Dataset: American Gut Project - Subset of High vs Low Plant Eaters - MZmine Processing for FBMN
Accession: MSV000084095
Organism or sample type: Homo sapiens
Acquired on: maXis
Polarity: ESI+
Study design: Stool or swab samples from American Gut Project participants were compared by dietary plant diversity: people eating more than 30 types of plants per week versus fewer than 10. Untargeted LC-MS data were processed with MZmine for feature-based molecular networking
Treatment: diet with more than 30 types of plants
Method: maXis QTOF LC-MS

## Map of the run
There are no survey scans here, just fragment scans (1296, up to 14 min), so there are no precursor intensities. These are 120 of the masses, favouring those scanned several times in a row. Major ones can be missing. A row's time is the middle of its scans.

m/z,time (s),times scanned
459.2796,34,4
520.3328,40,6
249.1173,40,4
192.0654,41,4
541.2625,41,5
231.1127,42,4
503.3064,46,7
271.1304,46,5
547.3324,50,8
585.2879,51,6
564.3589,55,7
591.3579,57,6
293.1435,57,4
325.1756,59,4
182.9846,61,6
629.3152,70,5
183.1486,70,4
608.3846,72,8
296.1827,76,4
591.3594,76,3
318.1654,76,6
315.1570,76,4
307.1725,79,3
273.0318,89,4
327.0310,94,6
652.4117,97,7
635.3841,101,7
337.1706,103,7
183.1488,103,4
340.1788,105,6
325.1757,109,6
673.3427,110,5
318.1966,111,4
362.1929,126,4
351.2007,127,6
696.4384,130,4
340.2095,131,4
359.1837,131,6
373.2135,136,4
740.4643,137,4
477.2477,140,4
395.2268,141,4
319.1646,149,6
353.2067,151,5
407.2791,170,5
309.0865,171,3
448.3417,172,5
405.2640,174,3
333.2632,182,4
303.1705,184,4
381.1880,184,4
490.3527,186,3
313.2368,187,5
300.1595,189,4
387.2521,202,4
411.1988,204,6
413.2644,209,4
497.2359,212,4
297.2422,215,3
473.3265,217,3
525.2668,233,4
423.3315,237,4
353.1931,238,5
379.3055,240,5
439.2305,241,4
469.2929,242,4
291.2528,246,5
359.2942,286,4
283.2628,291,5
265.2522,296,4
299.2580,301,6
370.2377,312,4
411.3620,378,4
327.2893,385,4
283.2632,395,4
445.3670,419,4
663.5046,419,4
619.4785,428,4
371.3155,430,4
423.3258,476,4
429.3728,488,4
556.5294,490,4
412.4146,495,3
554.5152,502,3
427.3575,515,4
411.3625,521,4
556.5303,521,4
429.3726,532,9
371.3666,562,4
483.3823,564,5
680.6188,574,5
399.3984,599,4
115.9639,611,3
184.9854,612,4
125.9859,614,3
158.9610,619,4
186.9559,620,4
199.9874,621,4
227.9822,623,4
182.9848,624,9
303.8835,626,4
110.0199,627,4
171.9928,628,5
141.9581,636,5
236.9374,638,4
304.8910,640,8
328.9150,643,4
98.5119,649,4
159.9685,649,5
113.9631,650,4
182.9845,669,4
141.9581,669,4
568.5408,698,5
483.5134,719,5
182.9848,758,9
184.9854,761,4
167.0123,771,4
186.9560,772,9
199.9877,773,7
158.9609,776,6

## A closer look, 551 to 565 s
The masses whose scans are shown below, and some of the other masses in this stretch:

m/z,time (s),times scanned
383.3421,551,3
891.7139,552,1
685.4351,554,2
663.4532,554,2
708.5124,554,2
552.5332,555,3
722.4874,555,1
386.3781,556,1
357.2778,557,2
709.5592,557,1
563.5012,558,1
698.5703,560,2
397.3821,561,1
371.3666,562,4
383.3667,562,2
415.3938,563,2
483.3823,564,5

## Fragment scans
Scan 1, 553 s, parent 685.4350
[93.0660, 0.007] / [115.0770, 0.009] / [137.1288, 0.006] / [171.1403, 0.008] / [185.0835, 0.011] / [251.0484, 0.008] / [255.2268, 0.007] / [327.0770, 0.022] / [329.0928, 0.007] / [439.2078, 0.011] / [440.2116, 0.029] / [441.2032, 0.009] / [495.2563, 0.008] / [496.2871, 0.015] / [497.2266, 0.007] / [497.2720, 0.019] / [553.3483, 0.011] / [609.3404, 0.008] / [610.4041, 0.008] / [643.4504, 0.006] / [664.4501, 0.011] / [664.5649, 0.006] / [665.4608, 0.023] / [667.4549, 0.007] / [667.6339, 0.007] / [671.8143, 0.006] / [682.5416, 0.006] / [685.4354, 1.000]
Tentative composition C42H63NaO4P+. Another ion of the same compound would help confirm this.

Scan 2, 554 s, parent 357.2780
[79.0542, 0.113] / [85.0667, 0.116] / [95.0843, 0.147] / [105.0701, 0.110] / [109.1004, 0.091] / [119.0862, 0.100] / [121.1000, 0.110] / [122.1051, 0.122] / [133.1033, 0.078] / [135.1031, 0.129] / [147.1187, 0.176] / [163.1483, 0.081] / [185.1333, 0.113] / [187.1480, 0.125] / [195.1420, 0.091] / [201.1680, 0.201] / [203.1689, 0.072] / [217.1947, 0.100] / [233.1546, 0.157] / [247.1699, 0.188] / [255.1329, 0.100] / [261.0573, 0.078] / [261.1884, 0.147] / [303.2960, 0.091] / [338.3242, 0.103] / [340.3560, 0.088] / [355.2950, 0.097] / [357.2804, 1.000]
By mass alone: 109.1004 C8H13+, 105.0701 C8H9+, 79.0542 C6H7+.

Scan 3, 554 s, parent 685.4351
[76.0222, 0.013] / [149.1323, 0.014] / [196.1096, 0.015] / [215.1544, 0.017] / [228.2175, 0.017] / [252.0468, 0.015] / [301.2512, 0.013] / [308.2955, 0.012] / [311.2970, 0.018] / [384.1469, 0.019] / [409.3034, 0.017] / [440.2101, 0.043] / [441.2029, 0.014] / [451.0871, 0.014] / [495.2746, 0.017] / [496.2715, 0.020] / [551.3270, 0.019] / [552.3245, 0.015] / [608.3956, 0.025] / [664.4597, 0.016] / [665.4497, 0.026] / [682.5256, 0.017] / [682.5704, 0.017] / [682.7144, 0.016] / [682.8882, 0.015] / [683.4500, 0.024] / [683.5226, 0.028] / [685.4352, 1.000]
Tentative composition C42H63NaO4P+. Another ion of the same compound would help confirm this.

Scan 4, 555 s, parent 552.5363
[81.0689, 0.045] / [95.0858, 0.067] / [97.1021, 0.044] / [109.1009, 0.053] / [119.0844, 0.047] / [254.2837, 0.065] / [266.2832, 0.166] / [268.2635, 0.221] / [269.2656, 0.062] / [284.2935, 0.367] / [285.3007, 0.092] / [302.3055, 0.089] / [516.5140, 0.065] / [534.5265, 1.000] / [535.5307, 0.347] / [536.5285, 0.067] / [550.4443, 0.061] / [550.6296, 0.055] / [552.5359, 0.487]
The ion is C35H70NO3+. Likely class: Sphingolipids.
Peak formulas, by exact mass: 552.5359 C35H70NO3+ precursor; 516.5140 C35H66NO+ (loss of 2 H2O); 302.3055 C18H40NO2+; 284.2935 C18H38NO+; 268.2635 C17H34NO+; 266.2832 C18H36N+; 254.2837 C17H36N+; 119.0844 C9H11+; 109.1009 C8H13+; 95.0858 C7H11+; 81.0689 C6H9+

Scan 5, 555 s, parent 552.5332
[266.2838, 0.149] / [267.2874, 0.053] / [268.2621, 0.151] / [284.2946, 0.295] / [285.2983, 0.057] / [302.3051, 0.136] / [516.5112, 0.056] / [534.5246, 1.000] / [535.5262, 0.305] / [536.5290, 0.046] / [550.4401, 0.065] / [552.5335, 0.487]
A weak lead: Cer 35:1;O2, C35H69NO3, [M+H]+.
Peak formulas, by exact mass: 552.5335 C35H70NO3+ precursor; 534.5246 C35H68NO2+ (loss of H2O); 516.5112 C35H66NO+ (loss of 2 H2O); 302.3051 C18H40NO2+; 284.2946 C18H38NO+; 268.2621 C17H34NO+; 266.2838 C18H36N+

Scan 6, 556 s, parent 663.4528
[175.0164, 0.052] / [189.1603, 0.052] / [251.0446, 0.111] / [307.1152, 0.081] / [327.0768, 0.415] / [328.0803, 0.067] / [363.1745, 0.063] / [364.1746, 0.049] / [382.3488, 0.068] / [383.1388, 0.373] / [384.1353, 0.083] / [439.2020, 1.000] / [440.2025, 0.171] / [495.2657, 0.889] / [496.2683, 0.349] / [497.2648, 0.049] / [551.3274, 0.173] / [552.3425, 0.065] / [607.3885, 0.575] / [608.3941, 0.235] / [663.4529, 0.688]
[M+H]+ of C42H63O4P, probably Tris(2,4-di-tert-butylphenyl)phosphate, CC(C)(C)c1ccc(OP(=O)(Oc2ccc(C(C)(C)C)cc2C(C)(C)C)Oc2ccc(C(C)(C)C)cc2C(C)(C)C)c(C(C)(C)C)c1. Likely class: Organic phosphoric acids and derivatives.
Peak formulas, by exact mass: 663.4529 C42H64O4P+ precursor; 607.3885 C38H56O4P+ (loss of C4H8); 551.3274 C34H48O4P+ (loss of C8H16); 495.2657 C30H40O4P+ (loss of C12H24); 439.2020 C26H32O4P+; 383.1388 C22H24O4P+; 363.1745 C27H23O+; 327.0768 C18H16O4P+
Candidates for C42H63O4P [M+H]+, with the chance of each: Tris(2,4-di-tert-butylphenyl)phosphate, CC(C)(C)c1ccc(OP(=O)(Oc2ccc(C(C)(C)C)cc2C(C)(C)C)Oc2ccc(C(C)(C)C)cc2C(C)(C)C)c(C(C)(C)C)c1: 80%; none of these: 20%

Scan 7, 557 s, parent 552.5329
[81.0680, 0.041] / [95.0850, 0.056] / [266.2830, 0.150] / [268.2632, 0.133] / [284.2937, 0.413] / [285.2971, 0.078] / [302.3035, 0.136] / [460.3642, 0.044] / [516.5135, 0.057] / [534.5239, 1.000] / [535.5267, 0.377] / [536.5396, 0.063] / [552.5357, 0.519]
A weak lead: Cer 35:1;O2, C35H69NO3, [M+H]+.
Peak formulas, by exact mass: 552.5357 C35H70NO3+ precursor; 534.5239 C35H68NO2+ (loss of H2O); 516.5135 C35H66NO+ (loss of 2 H2O); 302.3035 C18H40NO2+; 284.2937 C18H38NO+; 268.2632 C17H34NO+; 266.2830 C18H36N+; 95.0850 C7H11+

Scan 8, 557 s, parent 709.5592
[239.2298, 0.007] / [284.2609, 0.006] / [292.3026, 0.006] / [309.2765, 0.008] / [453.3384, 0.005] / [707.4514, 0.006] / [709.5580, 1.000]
Tentative composition C42H77O8+. A better scan would help confirm this.

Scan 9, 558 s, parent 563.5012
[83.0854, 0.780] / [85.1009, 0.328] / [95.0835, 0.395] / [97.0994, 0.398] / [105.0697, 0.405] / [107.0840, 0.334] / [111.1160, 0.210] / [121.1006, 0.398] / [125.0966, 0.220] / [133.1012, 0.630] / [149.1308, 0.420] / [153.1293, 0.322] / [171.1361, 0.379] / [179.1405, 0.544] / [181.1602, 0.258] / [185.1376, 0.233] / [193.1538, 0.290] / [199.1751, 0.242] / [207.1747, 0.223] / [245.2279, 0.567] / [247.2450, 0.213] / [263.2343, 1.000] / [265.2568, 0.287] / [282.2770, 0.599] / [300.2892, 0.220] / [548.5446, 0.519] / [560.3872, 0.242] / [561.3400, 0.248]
Tentative composition C36H67O4+. A better scan would help confirm this. Much of the strong signal is not assigned to this ion.

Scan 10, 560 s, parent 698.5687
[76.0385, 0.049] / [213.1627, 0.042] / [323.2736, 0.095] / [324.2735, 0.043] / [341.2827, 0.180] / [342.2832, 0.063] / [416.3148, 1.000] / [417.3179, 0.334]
[M+H]+ of C44H75NO5; a weak lead is CCCCCCCCC=CCCCCCCCC(=O)OC1CCC2(C)C(CCC3C2CCC2(C)C(C(C)CCC(=O)NCC(=O)O)CCC32)C1 or something close to it. Likely class: Steroids and steroid derivatives.
Peak formulas, by exact mass: 416.3148 C26H42NO3+; 341.2827 C24H37O+; 323.2736 C24H35+; 213.1627 C16H21+; 76.0385 C2H6NO2+

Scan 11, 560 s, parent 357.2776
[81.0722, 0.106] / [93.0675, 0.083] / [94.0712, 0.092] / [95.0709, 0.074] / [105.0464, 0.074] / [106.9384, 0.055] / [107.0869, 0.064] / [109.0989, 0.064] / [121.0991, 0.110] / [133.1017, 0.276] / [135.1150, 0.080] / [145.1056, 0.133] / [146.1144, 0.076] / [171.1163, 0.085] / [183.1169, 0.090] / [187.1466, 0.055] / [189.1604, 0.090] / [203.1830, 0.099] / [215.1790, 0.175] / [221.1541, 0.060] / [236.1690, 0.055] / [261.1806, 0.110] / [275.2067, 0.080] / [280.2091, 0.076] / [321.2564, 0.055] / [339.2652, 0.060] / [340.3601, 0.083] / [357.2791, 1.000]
Tentative composition C24H37O2+.

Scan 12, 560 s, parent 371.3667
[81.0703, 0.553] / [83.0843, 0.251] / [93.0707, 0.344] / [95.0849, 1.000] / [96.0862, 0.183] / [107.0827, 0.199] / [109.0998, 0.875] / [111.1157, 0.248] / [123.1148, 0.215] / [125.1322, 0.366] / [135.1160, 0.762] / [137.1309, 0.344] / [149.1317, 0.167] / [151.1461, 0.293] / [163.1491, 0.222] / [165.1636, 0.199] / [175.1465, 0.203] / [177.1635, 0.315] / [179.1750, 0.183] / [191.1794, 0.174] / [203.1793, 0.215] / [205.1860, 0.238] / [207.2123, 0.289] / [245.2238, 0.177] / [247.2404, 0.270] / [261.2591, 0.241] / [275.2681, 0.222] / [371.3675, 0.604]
The ion is C27H47+. A better scan would help confirm this.

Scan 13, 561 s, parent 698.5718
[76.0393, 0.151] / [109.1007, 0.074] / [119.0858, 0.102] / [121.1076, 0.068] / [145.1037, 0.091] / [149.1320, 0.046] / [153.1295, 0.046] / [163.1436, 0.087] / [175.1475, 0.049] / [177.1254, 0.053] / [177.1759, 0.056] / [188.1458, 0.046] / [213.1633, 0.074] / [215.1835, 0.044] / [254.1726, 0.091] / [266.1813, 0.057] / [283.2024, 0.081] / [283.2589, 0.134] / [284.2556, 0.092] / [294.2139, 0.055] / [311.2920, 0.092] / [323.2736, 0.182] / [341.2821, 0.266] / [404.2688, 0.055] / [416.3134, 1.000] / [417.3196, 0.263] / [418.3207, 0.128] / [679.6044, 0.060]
C44H76NO5+; most likely C44H75NO5 as [M+H]+. No structure assigned. Likely class: Steroids and steroid derivatives.
Peak formulas, by exact mass: 416.3134 C26H42NO3+; 341.2821 C24H37O+; 323.2736 C24H35+; 213.1633 C16H21+; 175.1475 C13H19+; 149.1320 C11H17+; 119.0858 C9H11+; 109.1007 C8H13+; 76.0393 C2H6NO2+
Candidates for C44H75NO5 [M+H]+, with the chance of each: CCCCCCCCC=CCCCCCCCC(=O)OC1CCC2(C)C(CCC3C2CCC2(C)C(C(C)CCC(=O)NCC(=O)O)CCC32)C1: 39%; none of these: 61%

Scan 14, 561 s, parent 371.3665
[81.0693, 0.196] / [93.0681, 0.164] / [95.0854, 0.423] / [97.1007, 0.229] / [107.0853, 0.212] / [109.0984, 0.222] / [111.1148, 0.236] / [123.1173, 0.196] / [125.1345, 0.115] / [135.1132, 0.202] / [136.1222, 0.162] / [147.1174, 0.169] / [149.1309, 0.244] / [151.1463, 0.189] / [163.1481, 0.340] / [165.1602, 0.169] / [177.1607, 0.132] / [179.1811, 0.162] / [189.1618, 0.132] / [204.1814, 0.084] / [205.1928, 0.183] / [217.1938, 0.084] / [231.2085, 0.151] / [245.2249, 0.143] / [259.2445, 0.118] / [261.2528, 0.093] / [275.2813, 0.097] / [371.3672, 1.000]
The ion is C27H47+.

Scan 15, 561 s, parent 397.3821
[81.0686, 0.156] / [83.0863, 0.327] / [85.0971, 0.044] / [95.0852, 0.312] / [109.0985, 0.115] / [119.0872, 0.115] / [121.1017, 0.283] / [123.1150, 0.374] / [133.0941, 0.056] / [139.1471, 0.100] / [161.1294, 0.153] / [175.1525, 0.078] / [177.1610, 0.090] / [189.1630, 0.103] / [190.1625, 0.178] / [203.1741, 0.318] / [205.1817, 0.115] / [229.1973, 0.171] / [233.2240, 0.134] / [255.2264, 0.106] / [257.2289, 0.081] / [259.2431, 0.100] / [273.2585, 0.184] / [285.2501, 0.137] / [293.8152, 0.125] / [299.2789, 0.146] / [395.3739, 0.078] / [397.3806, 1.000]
Tentative composition C29H49+.

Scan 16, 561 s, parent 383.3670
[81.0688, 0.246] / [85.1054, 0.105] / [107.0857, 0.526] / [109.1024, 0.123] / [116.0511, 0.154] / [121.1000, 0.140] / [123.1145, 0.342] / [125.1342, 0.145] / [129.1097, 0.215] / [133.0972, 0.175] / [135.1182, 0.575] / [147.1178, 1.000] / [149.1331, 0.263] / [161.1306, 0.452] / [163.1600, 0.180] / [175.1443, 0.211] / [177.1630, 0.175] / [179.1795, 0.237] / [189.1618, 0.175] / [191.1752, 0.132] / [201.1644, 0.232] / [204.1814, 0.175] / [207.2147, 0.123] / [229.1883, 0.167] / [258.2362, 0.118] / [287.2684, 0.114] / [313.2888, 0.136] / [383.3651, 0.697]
Tentative composition C28H47+.

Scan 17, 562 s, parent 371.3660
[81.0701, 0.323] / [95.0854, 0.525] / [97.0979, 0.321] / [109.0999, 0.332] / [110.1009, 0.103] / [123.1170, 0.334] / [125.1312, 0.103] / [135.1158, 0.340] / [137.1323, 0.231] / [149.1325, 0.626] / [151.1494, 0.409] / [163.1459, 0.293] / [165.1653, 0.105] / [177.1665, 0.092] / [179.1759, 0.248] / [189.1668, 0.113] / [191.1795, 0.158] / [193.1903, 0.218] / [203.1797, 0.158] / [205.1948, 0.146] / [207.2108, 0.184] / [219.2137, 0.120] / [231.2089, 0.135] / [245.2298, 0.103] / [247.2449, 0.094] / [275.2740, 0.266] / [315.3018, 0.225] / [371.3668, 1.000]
Tentative composition C27H47+.
Peak formulas, by exact mass: 371.3668 C27H47+ precursor; 207.2108 C15H27+ (loss of C12H20); 205.1948 C15H25+ (loss of C12H22); 203.1797 C15H23+ (loss of C12H24); 191.1795 C14H23+ (loss of C13H24); 149.1325 C11H17+; 137.1323 C10H17+; 135.1158 C10H15+; 125.1312 C9H17+; 123.1170 C9H15+; 109.0999 C8H13+; 95.0854 C7H11+; 81.0701 C6H9+

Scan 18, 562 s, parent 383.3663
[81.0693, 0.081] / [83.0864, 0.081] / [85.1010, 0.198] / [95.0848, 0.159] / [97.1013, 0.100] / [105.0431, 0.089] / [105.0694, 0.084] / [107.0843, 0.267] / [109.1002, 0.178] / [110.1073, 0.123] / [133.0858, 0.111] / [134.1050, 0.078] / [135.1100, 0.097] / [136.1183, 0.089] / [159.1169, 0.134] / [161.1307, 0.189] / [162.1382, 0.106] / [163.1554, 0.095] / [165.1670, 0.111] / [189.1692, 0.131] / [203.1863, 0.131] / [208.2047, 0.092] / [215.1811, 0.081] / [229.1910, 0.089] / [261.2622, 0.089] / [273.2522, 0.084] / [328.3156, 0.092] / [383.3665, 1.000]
Tentative composition C28H47+.

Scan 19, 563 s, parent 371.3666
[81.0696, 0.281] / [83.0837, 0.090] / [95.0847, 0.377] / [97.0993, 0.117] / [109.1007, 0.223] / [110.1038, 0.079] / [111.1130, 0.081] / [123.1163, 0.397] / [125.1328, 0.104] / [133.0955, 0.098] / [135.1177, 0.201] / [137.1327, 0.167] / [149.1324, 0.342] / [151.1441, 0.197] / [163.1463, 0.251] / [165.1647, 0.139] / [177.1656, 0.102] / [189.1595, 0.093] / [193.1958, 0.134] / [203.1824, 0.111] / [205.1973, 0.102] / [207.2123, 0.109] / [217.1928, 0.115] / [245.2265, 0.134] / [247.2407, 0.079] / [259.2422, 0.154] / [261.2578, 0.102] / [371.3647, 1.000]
The ion is C27H47+.

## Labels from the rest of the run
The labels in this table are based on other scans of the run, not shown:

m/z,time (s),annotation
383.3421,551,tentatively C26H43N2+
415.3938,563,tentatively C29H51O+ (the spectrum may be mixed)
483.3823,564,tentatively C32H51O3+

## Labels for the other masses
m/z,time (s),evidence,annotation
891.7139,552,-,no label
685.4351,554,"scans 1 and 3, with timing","probably [M+Na]+ of the molecule that gives 663.4532 (likely Tris(2,4-di-tert-butylphenyl)phosphate), usually a lab contaminant"
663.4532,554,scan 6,"likely Tris(2,4-di-tert-butylphenyl)phosphate, C42H63O4P [M+H]+, usually a lab contaminant"
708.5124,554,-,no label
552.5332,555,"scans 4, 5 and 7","tentatively Cer 35:1;O2, C35H69NO3 [M+H]+"
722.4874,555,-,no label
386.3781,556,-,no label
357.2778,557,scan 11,tentatively C24H37O2+
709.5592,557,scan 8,tentatively C42H77O8+
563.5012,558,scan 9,tentatively C36H67O4+ (the spectrum may be mixed)
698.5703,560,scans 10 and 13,"tentatively CCCCCCCCC=CCCCCCCCC(=O)OC1CCC2(C)C(CCC3C2CCC2(C)C(C(C)CCC(=O)NCC(=O)O)CCC32)C1 or an isomer, C44H75NO5 [M+H]+"
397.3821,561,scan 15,tentatively C29H49+
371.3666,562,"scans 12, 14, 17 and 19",probably C27H47+
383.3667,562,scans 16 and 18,tentatively C28H47+

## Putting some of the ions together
- At 554 s, 2 masses probably come from one molecule, likely Tris(2,4-di-tert-butylphenyl)phosphate (C42H63O4P), usually a lab contaminant: 663.4532 [M+H]+ and 685.4351 [M+Na]+.